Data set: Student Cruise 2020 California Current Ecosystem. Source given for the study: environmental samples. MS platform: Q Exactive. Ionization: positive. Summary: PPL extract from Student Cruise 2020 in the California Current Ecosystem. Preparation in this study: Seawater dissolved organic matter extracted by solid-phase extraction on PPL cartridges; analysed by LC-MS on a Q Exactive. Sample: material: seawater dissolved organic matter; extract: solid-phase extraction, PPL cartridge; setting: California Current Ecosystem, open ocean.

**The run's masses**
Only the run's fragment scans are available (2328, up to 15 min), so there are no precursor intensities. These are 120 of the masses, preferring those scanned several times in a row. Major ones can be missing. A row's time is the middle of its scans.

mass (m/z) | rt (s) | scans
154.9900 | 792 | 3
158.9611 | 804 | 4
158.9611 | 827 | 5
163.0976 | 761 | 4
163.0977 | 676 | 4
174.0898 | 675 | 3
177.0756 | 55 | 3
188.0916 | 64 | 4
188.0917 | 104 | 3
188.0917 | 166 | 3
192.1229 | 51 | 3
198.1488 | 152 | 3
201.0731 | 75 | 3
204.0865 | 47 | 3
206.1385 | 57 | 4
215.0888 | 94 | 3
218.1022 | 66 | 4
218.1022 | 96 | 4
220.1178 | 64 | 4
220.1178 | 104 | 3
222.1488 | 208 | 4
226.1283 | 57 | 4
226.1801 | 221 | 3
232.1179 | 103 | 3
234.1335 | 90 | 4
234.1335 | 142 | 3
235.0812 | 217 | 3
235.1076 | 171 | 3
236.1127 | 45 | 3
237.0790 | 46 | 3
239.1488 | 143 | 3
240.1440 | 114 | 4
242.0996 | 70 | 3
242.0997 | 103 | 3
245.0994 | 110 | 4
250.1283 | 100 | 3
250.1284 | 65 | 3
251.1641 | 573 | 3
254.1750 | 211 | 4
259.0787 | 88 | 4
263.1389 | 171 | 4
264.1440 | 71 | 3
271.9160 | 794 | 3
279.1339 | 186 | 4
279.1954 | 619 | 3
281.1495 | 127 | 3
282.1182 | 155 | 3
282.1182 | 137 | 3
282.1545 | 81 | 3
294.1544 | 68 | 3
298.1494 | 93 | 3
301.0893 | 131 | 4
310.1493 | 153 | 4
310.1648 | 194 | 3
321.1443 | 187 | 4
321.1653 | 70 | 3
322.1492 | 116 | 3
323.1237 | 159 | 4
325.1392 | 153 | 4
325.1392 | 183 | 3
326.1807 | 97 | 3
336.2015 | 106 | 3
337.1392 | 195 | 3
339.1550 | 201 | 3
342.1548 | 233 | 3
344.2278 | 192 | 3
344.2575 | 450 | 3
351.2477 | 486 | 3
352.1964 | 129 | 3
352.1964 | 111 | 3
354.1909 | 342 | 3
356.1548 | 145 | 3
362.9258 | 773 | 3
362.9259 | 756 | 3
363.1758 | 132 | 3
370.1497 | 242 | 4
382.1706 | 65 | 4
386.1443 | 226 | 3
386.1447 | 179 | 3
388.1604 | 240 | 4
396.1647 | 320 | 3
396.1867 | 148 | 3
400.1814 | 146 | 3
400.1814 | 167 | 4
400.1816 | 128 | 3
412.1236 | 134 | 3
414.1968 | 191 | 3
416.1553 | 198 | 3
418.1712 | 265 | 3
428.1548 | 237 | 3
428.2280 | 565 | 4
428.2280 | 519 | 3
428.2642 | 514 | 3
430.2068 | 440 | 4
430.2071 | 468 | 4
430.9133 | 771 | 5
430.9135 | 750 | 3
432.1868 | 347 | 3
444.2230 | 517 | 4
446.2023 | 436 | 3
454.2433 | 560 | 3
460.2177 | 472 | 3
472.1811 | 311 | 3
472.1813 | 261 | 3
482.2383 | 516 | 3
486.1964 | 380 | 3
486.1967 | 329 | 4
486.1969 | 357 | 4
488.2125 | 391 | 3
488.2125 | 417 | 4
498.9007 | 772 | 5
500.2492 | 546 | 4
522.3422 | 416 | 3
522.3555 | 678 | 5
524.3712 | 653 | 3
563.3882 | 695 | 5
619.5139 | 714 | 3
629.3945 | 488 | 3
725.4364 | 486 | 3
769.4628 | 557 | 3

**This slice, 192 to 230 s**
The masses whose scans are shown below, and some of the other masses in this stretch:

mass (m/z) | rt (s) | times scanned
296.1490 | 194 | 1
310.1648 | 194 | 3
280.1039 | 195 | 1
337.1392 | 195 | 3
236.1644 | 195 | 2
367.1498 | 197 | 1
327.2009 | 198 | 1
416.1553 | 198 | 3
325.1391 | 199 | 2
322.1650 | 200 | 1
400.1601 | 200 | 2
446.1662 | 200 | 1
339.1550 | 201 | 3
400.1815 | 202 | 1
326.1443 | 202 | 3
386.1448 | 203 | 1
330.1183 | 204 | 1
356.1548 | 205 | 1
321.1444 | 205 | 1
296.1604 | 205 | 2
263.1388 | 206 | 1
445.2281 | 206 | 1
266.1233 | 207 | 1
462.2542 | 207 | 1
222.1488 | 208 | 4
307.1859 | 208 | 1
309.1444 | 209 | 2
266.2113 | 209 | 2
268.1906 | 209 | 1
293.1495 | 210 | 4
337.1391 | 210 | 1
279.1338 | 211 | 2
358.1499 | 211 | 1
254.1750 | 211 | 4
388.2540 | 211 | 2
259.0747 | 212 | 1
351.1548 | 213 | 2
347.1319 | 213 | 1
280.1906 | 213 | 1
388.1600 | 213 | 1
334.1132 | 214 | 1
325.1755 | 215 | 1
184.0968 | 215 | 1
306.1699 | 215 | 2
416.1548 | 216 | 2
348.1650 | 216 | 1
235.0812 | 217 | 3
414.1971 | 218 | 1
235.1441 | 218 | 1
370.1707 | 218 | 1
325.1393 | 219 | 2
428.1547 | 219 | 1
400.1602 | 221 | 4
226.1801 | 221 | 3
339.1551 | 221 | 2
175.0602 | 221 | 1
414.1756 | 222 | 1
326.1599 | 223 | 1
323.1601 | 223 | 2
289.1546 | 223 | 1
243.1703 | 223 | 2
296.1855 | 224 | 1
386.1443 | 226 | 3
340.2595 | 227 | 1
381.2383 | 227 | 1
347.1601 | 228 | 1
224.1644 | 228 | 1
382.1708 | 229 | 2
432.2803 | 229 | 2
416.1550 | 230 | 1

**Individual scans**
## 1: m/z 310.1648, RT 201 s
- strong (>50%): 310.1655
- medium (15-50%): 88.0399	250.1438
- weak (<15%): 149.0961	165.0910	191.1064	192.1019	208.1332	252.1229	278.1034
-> Ion formula C16H24NO5+; adduct and structure open.
Annotated peaks:
- m/z 88.0399 C3H6NO2+
- m/z 149.0961 C10H13O+
- m/z 165.0910 C10H13O2+
- m/z 191.1064 C12H15O2+
- m/z 192.1019 C11H14NO2+
- m/z 208.1332 C12H18NO2+
- m/z 250.1438 C14H20NO3+ (loss of C2H4O2)
- m/z 252.1229 C13H18NO4+ (loss of C3H6O)
- m/z 310.1655 C16H24NO5+ precursor

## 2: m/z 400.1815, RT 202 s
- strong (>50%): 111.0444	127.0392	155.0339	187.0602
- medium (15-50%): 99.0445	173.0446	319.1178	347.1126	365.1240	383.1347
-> C15H30NO11+; most likely C15H26O11 as [M+NH4]+. No structure assigned.
Annotated peaks:
- m/z 99.0445 C5H7O2+
- m/z 111.0444 C6H7O2+
- m/z 127.0392 C6H7O3+
- m/z 155.0339 C7H7O4+
- m/z 173.0446 C7H9O5+
- m/z 187.0602 C8H11O5+

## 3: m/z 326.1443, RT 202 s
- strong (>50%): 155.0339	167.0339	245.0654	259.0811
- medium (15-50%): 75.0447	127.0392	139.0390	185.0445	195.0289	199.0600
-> C12H24NO9+; most likely C12H20O9 as [M+NH4]+. No structure assigned.
Annotated peaks:
- m/z 75.0447 C3H7O2+
- m/z 127.0392 C6H7O3+
- m/z 139.0390 C7H7O3+
- m/z 155.0339 C7H7O4+
- m/z 167.0339 C8H7O4+
- m/z 195.0289 C9H7O5+
- m/z 199.0600 C9H11O5+
- m/z 245.0654 C10H13O7+
- m/z 259.0811 C11H15O7+

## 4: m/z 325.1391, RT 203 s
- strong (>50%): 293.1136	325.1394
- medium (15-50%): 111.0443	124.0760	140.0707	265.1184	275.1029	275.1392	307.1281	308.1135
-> Ion formula C15H21N2O6+; adduct and structure open.
Annotated peaks:
- m/z 111.0443 C6H7O2+
- m/z 124.0760 C7H10NO+
- m/z 140.0707 C7H10NO2+
- m/z 265.1184 C13H17N2O4+ (loss of C2H4O2)
- m/z 275.1029 C14H15N2O4+
- m/z 293.1136 C14H17N2O5+ (loss of CH4O)
- m/z 308.1135 C15H18NO6+ (loss of NH3)
- m/z 325.1394 C15H21N2O6+ precursor

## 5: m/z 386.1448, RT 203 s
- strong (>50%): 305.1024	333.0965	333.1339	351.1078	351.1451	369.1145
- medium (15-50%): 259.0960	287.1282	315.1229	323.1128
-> C17H24NO9+; most likely C17H20O9 as [M+NH4]+. No structure assigned.
Annotated peaks:
- m/z 305.1024 C16H17O6+
- m/z 323.1128 C16H19O7+ (loss of CH5NO2)
- m/z 351.1078 C17H19O8+ (loss of H2O + NH3)

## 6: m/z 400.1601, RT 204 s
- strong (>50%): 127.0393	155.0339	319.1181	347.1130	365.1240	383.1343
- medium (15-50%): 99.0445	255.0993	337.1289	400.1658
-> C18H26NO9+; most likely C18H22O9 as [M+NH4]+. No structure assigned.
Annotated peaks:
- m/z 99.0445 C5H7O2+
- m/z 127.0393 C6H7O3+
- m/z 155.0339 C7H7O4+
- m/z 319.1181 C17H19O6+
- m/z 337.1289 C17H21O7+ (loss of CH5NO2)
- m/z 347.1130 C18H19O7+ (loss of 2 H2O + NH3)
- m/z 365.1240 C18H21O8+ (loss of H2O + NH3)
- m/z 383.1343 C18H23O9+ (loss of NH3)
- m/z 400.1658 C18H26NO9+ precursor

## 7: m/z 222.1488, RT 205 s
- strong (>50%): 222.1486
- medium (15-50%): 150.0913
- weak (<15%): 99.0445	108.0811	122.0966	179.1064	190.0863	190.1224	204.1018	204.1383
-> Ion formula C13H20NO2+; adduct and structure open.
Annotated peaks:
- m/z 99.0445 C5H7O2+
- m/z 108.0811 C7H10N+
- m/z 122.0966 C8H12N+
- m/z 150.0913 C9H12NO+ (loss of C4H8O)
- m/z 179.1064 C11H15O2+ (loss of C2H5N)
- m/z 190.1224 C12H16NO+ (loss of CH4O)
- m/z 204.1383 C13H18NO+ (loss of H2O)
- m/z 222.1486 C13H20NO2+ precursor

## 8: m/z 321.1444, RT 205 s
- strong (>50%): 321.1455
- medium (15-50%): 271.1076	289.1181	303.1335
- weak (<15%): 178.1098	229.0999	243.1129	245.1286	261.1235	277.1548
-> Ion formula C16H21N2O5+; adduct and structure open.
Annotated peaks:
- m/z 178.1098 C10H14N2O+•
- m/z 243.1129 C14H15N2O2+ (loss of C2H6O3)
- m/z 245.1286 C14H17N2O2+ (loss of C2H4O3)
- m/z 261.1235 C14H17N2O3+ (loss of C2H4O2)
- m/z 271.1076 C15H15N2O3+
- m/z 277.1548 C15H21N2O3+ (loss of CO2)
- m/z 289.1181 C15H17N2O4+ (loss of CH4O)
- m/z 321.1455 C16H21N2O5+ precursor

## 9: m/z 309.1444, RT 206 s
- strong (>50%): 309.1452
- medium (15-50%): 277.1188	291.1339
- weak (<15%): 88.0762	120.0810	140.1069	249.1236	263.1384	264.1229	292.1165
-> Ion formula C15H21N2O5+; adduct and structure open.
Annotated peaks:
- m/z 88.0762 C4H10NO+
- m/z 120.0810 C8H10N+
- m/z 140.1069 C8H14NO+
- m/z 249.1236 C13H17N2O3+ (loss of C2H4O2)
- m/z 264.1229 C14H18NO4+ (loss of CH3NO)
- m/z 277.1188 C14H17N2O4+ (loss of CH4O)
- m/z 291.1339 C15H19N2O4+ (loss of H2O)
- m/z 309.1452 C15H21N2O5+ precursor

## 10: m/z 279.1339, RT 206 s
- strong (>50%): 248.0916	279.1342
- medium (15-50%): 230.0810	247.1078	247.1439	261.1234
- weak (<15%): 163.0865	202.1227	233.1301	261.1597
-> Ion formula C14H19N2O4+; adduct and structure open.
Annotated peaks:
- m/z 163.0865 C9H11N2O+
- m/z 202.1227 C13H16NO+ (loss of CH3NO3)
- m/z 230.0810 C13H12NO3+
- m/z 233.1301 C13H17N2O2+ (loss of CH2O2)
- m/z 247.1078 C13H15N2O3+ (loss of CH4O)
- m/z 248.0916 C13H14NO4+ (loss of CH5N)
- m/z 261.1234 C14H17N2O3+ (loss of H2O)
- m/z 279.1342 C14H19N2O4+ precursor

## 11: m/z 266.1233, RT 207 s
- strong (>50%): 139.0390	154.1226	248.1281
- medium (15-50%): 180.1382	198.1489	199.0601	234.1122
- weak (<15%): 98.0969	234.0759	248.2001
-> Ion formula probably C10H20NO7+. The call may need more than this one scan.

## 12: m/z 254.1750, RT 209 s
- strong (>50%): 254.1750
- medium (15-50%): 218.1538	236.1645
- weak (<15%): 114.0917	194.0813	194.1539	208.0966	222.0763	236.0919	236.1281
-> Ion formula C14H24NO3+; adduct and structure open.
Annotated peaks:
- m/z 114.0917 C6H12NO+
- m/z 194.1539 C12H20NO+ (loss of C2H4O2)
- m/z 218.1538 C14H20NO+ (loss of 2 H2O)
- m/z 236.1645 C14H22NO2+ (loss of H2O)
- m/z 254.1750 C14H24NO3+ precursor

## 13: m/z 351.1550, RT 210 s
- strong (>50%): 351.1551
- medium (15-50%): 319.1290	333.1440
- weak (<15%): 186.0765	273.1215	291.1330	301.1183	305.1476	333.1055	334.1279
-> Ion formula C17H23N2O6+; adduct and structure open.
Annotated peaks:
- m/z 186.0765 C8H12NO4+
- m/z 273.1215 C12H19NO6+•
- m/z 301.1183 C16H17N2O4+
- m/z 319.1290 C16H19N2O5+ (loss of CH4O)
- m/z 351.1551 C17H23N2O6+ precursor

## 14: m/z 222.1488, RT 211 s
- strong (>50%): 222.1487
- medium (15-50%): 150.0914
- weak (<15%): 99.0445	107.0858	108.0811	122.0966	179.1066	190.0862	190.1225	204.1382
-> Ion formula C13H20NO2+; adduct and structure open.
Annotated peaks:
- m/z 99.0445 C5H7O2+
- m/z 107.0858 C8H11+
- m/z 108.0811 C7H10N+
- m/z 122.0966 C8H12N+
- m/z 150.0914 C9H12NO+ (loss of C4H8O)
- m/z 179.1066 C11H15O2+ (loss of C2H5N)
- m/z 190.1225 C12H16NO+ (loss of CH4O)
- m/z 204.1382 C13H18NO+ (loss of H2O)
- m/z 222.1487 C13H20NO2+ precursor

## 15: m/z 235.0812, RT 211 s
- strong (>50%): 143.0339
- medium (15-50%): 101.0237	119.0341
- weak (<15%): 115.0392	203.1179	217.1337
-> C9H15O7+; most likely C9H14O7 as [M+H]+. No structure assigned. Class: Carboxylic acids and derivatives.
Annotated peaks:
- m/z 101.0237 C4H5O3+
- m/z 115.0392 C5H7O3+
- m/z 119.0341 C4H7O4+
- m/z 143.0339 C6H7O4+ (loss of C3H8O3)

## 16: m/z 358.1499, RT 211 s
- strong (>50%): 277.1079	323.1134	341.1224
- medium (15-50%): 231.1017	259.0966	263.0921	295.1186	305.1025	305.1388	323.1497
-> C16H24NO8+; most likely C16H20O8 as [M+NH4]+. No structure assigned.
Annotated peaks:
- m/z 231.1017 C14H15O3+
- m/z 259.0966 C15H15O4+
- m/z 263.0921 C14H15O5+
- m/z 277.1079 C15H17O5+
- m/z 295.1186 C15H19O6+ (loss of CH5NO2)
- m/z 305.1025 C16H17O6+ (loss of 2 H2O + NH3)
- m/z 323.1134 C16H19O7+ (loss of H2O + NH3)

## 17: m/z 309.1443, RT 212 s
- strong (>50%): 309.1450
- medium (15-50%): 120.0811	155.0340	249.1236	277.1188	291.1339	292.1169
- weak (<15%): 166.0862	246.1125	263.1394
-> Ion formula C15H21N2O5+; adduct and structure open.
Annotated peaks:
- m/z 120.0811 C8H10N+
- m/z 155.0340 C7H7O4+
- m/z 166.0862 C9H12NO2+
- m/z 246.1125 C14H16NO3+ (loss of CH5NO2)
- m/z 249.1236 C13H17N2O3+ (loss of C2H4O2)
- m/z 263.1394 C14H19N2O3+ (loss of CH2O2)
- m/z 277.1188 C14H17N2O4+ (loss of CH4O)
- m/z 291.1339 C15H19N2O4+ (loss of H2O)
- m/z 309.1450 C15H21N2O5+ precursor

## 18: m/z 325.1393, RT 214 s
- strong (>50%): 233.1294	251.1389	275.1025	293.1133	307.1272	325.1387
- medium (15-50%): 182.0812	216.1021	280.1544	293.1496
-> Ion formula C15H21N2O6+; adduct and structure open.
Annotated peaks:
- m/z 182.0812 C9H12NO3+
- m/z 216.1021 C13H14NO2+
- m/z 233.1294 C13H17N2O2+ (loss of C2H4O4)
- m/z 251.1389 C13H19N2O3+ (loss of C2H2O3)
- m/z 275.1025 C14H15N2O4+
- m/z 293.1133 C14H17N2O5+ (loss of CH4O)
- m/z 325.1387 C15H21N2O6+ precursor

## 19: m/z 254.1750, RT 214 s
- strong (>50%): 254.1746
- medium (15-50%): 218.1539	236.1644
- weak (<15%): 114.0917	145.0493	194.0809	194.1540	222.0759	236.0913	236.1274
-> Ion formula C14H24NO3+; adduct and structure open.
Annotated peaks:
- m/z 114.0917 C6H12NO+
- m/z 194.1540 C12H20NO+ (loss of C2H4O2)
- m/z 218.1539 C14H20NO+ (loss of 2 H2O)
- m/z 236.1644 C14H22NO2+ (loss of H2O)
- m/z 254.1746 C14H24NO3+ precursor

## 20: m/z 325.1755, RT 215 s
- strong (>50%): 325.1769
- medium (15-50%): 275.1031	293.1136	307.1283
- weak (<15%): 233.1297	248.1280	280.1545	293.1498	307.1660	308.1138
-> Ion formula probably C16H25N2O5+. Another ion of the same compound would help confirm this.
Annotated peaks:
- m/z 233.1297 C13H17N2O2+ (loss of C3H8O3)
- m/z 248.1280 C14H18NO3+ (loss of C2H7NO2)
- m/z 280.1545 C15H22NO4+ (loss of CH3NO)
- m/z 293.1498 C15H21N2O4+ (loss of CH4O)
- m/z 307.1660 C16H23N2O4+ (loss of H2O)
- m/z 325.1769 C16H25N2O5+ precursor

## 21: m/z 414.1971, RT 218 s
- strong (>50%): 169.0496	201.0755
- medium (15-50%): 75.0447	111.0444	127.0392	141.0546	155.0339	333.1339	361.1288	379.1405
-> C16H32NO11+; most likely C16H28O11 as [M+NH4]+. No structure assigned.
Annotated peaks:
- m/z 75.0447 C3H7O2+
- m/z 111.0444 C6H7O2+
- m/z 127.0392 C6H7O3+
- m/z 141.0546 C7H9O3+
- m/z 155.0339 C7H7O4+
- m/z 169.0496 C8H9O4+
- m/z 201.0755 C9H13O5+

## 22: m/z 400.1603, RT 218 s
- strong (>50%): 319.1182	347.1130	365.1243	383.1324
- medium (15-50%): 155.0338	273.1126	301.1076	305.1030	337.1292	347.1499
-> C18H26NO9+; most likely C18H22O9 as [M+NH4]+. No structure assigned.
Annotated peaks:
- m/z 155.0338 C7H7O4+
- m/z 273.1126 C16H17O4+
- m/z 301.1076 C17H17O5+
- m/z 305.1030 C16H17O6+
- m/z 319.1182 C17H19O6+
- m/z 337.1292 C17H21O7+ (loss of CH5NO2)
- m/z 347.1130 C18H19O7+ (loss of 2 H2O + NH3)
- m/z 365.1243 C18H21O8+ (loss of H2O + NH3)

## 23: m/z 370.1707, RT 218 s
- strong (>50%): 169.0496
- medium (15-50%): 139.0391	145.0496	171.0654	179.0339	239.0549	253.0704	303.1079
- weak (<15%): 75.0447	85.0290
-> C14H28NO10+; most likely C14H24O10 as [M+NH4]+. No structure assigned.
Annotated peaks:
- m/z 75.0447 C3H7O2+
- m/z 85.0290 C4H5O2+
- m/z 139.0391 C7H7O3+
- m/z 145.0496 C6H9O4+
- m/z 169.0496 C8H9O4+
- m/z 171.0654 C8H11O4+
- m/z 179.0339 C9H7O4+
- m/z 239.0549 C11H11O6+
- m/z 303.1079 C13H19O8+

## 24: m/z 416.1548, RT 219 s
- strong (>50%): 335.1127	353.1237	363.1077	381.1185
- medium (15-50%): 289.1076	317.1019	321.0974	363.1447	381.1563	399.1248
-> C18H26NO10+; most likely C18H22O10 as [M+NH4]+. No structure assigned.
Annotated peaks:
- m/z 289.1076 C16H17O5+
- m/z 317.1019 C17H17O6+
- m/z 321.0974 C16H17O7+
- m/z 335.1127 C17H19O7+
- m/z 353.1237 C17H21O8+ (loss of CH5NO2)
- m/z 363.1077 C18H19O8+ (loss of 2 H2O + NH3)
- m/z 381.1185 C18H21O9+ (loss of H2O + NH3)

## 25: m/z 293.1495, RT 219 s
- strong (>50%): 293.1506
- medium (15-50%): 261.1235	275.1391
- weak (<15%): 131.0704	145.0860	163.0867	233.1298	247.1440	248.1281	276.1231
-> Ion formula C15H21N2O4+; adduct and structure open.
Annotated peaks:
- m/z 131.0704 C6H11O3+
- m/z 145.0860 C7H13O3+
- m/z 163.0867 C9H11N2O+
- m/z 233.1298 C13H17N2O2+ (loss of C2H4O2)
- m/z 247.1440 C14H19N2O2+ (loss of CH2O2)
- m/z 248.1281 C14H18NO3+ (loss of CH3NO)
- m/z 261.1235 C14H17N2O3+ (loss of CH4O)
- m/z 275.1391 C15H19N2O3+ (loss of H2O)
- m/z 276.1231 C15H18NO4+ (loss of NH3)
- m/z 293.1506 C15H21N2O4+ precursor

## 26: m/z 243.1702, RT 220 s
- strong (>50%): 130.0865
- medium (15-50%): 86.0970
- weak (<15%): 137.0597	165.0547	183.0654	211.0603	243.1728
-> C12H23N2O3+; most likely C12H22N2O3 as [M+H]+. No structure assigned.
Annotated peaks:
- m/z 86.0970 C5H12N+
- m/z 130.0865 C6H12NO2+
- m/z 243.1728 C12H23N2O3+ precursor

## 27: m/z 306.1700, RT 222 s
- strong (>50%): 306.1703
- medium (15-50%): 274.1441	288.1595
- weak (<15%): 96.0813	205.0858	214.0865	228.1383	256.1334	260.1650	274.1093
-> C17H24NO4+; most likely C17H23NO4 as [M+H]+. No structure assigned.
Annotated peaks:
- m/z 96.0813 C6H10N+
- m/z 205.0858 C12H13O3+
- m/z 228.1383 C15H18NO+ (loss of C2H6O3)
- m/z 256.1334 C16H18NO2+
- m/z 260.1650 C16H22NO2+ (loss of CH2O2)
- m/z 274.1441 C16H20NO3+ (loss of CH4O)
- m/z 288.1595 C17H22NO3+ (loss of H2O)
- m/z 306.1703 C17H24NO4+ precursor

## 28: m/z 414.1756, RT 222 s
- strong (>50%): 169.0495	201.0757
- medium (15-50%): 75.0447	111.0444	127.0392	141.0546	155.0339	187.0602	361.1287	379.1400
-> C19H28NO9+; most likely C19H24O9 as [M+NH4]+. No structure assigned.
Annotated peaks:
- m/z 75.0447 C3H7O2+
- m/z 111.0444 C6H7O2+
- m/z 127.0392 C6H7O3+
- m/z 141.0546 C7H9O3+
- m/z 155.0339 C7H7O4+
- m/z 169.0495 C8H9O4+
- m/z 187.0602 C8H11O5+
- m/z 201.0757 C9H13O5+
- m/z 361.1287 C19H21O7+ (loss of 2 H2O + NH3)
- m/z 379.1400 C19H23O8+ (loss of H2O + NH3)

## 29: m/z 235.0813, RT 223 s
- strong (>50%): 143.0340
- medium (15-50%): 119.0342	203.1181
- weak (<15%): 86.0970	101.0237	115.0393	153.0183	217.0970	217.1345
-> C9H15O7+; most likely C9H14O7 as [M+H]+. No structure assigned. Class: Carboxylic acids and derivatives.
Annotated peaks:
- m/z 101.0237 C4H5O3+
- m/z 115.0393 C5H7O3+
- m/z 119.0342 C4H7O4+
- m/z 143.0340 C6H7O4+ (loss of C3H8O3)
- m/z 153.0183 C7H5O4+

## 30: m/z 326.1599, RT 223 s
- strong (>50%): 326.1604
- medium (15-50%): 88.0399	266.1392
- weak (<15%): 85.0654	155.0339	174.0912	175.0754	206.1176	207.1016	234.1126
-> Ion formula C16H24NO6+; adduct and structure open.
Annotated peaks:
- m/z 85.0654 C5H9O+
- m/z 88.0399 C3H6NO2+
- m/z 155.0339 C7H7O4+
- m/z 174.0912 C11H12NO+
- m/z 175.0754 C11H11O2+
- m/z 206.1176 C12H16NO2+
- m/z 207.1016 C12H15O3+
- m/z 234.1126 C13H16NO3+ (loss of C3H8O3)
- m/z 266.1392 C14H20NO4+ (loss of C2H4O2)
- m/z 326.1604 C16H24NO6+ precursor

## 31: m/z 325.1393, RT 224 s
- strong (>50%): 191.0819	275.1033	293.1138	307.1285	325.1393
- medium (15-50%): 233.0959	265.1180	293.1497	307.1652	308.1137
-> Ion formula C15H21N2O6+; adduct and structure open.
Annotated peaks:
- m/z 191.0819 C10H11N2O2+
- m/z 275.1033 C14H15N2O4+
- m/z 293.1138 C14H17N2O5+ (loss of CH4O)
- m/z 308.1137 C15H18NO6+ (loss of NH3)
- m/z 325.1393 C15H21N2O6+ precursor

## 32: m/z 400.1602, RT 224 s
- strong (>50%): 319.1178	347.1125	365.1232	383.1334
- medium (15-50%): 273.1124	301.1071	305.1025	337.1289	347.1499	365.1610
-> C18H26NO9+; most likely C18H22O9 as [M+NH4]+. No structure assigned.
Annotated peaks:
- m/z 273.1124 C16H17O4+
- m/z 301.1071 C17H17O5+
- m/z 305.1025 C16H17O6+
- m/z 319.1178 C17H19O6+
- m/z 337.1289 C17H21O7+ (loss of CH5NO2)
- m/z 347.1125 C18H19O7+ (loss of 2 H2O + NH3)
- m/z 365.1232 C18H21O8+ (loss of H2O + NH3)

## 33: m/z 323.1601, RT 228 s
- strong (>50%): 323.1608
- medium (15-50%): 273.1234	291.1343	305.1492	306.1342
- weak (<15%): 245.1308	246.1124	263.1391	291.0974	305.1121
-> Ion formula C16H23N2O5+; adduct and structure open.
Annotated peaks:
- m/z 246.1124 C14H16NO3+ (loss of C2H7NO2)
- m/z 263.1391 C14H19N2O3+ (loss of C2H4O2)
- m/z 273.1234 C15H17N2O3+
- m/z 291.1343 C15H19N2O4+ (loss of CH4O)
- m/z 306.1342 C16H20NO5+ (loss of NH3)
- m/z 323.1608 C16H23N2O5+ precursor

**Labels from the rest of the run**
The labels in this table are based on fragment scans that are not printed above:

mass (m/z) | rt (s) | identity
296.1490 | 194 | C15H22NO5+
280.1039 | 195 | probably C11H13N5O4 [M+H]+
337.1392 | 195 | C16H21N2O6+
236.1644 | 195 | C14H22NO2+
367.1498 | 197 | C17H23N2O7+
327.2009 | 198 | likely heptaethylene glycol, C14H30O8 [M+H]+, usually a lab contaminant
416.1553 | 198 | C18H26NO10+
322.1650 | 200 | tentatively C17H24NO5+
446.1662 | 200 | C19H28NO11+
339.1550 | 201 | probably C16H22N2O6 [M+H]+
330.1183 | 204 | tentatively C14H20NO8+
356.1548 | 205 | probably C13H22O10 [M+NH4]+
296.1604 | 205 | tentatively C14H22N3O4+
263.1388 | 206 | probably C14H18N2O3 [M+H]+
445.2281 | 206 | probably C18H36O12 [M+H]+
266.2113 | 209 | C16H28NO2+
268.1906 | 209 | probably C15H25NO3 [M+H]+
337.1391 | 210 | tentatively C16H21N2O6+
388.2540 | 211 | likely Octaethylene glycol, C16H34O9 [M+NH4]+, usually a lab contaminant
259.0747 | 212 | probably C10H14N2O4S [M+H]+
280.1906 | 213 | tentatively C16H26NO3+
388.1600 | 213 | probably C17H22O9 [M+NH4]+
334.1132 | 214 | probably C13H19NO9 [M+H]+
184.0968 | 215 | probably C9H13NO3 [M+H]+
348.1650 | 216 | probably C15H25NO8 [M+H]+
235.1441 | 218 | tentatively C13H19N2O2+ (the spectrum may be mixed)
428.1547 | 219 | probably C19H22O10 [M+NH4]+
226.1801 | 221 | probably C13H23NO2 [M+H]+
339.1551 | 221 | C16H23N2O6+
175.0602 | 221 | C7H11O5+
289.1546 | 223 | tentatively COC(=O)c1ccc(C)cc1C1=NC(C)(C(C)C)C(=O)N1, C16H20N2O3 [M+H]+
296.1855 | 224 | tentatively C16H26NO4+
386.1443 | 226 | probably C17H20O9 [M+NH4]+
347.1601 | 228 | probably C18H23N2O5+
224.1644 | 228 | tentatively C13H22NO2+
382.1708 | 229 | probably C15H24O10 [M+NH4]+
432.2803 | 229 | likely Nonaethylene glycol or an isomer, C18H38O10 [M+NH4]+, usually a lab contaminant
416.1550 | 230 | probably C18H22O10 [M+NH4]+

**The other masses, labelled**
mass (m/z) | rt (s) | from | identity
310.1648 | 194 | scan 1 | C16H24NO5+
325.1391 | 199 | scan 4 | C15H21N2O6+
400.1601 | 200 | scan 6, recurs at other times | probably C18H22O9 [M+NH4]+ (perhaps background, or a peak's tail)
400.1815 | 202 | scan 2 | probably C15H26O11 [M+NH4]+
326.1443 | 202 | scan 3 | probably C12H20O9 [M+NH4]+
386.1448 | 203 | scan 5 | probably C17H20O9 [M+NH4]+
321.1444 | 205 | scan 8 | C16H21N2O5+
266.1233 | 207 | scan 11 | tentatively C10H20NO7+
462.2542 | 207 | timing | probably [M+NH4]+ of the molecule that gives 445.2281 (C18H36O12)
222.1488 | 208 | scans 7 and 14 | C13H20NO2+
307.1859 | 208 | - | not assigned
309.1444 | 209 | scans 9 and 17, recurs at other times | C15H21N2O5+ (perhaps background, or a peak's tail)
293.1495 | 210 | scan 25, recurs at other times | C15H21N2O4+ (perhaps background, or a peak's tail)
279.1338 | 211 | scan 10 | C14H19N2O4+
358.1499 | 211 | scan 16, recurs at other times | probably C16H20O8 [M+NH4]+ (perhaps background, or a peak's tail)
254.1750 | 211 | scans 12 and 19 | C14H24NO3+
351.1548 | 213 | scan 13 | C17H23N2O6+
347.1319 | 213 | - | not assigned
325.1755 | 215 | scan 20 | tentatively C16H25N2O5+
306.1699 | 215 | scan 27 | probably C17H23NO4 [M+H]+
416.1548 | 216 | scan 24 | probably C18H22O10 [M+NH4]+
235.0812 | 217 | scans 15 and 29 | probably C9H14O7 [M+H]+
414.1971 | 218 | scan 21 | probably C16H28O11 [M+NH4]+
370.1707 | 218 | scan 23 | probably C14H24O10 [M+NH4]+
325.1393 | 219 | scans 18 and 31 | C15H21N2O6+
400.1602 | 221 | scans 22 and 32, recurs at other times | probably C18H22O9 [M+NH4]+ (perhaps background, or a peak's tail)
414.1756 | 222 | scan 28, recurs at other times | probably C19H24O9 [M+NH4]+ (perhaps background, or a peak's tail)
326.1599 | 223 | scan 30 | C16H24NO6+
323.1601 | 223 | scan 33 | C16H23N2O5+
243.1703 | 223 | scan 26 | probably C12H22N2O3 [M+H]+
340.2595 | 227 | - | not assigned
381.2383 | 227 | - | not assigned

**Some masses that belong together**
- At 206 s, 2 masses probably come from one molecule, C18H36O12: 445.2281 [M+H]+ and 462.2542 [M+NH4]+.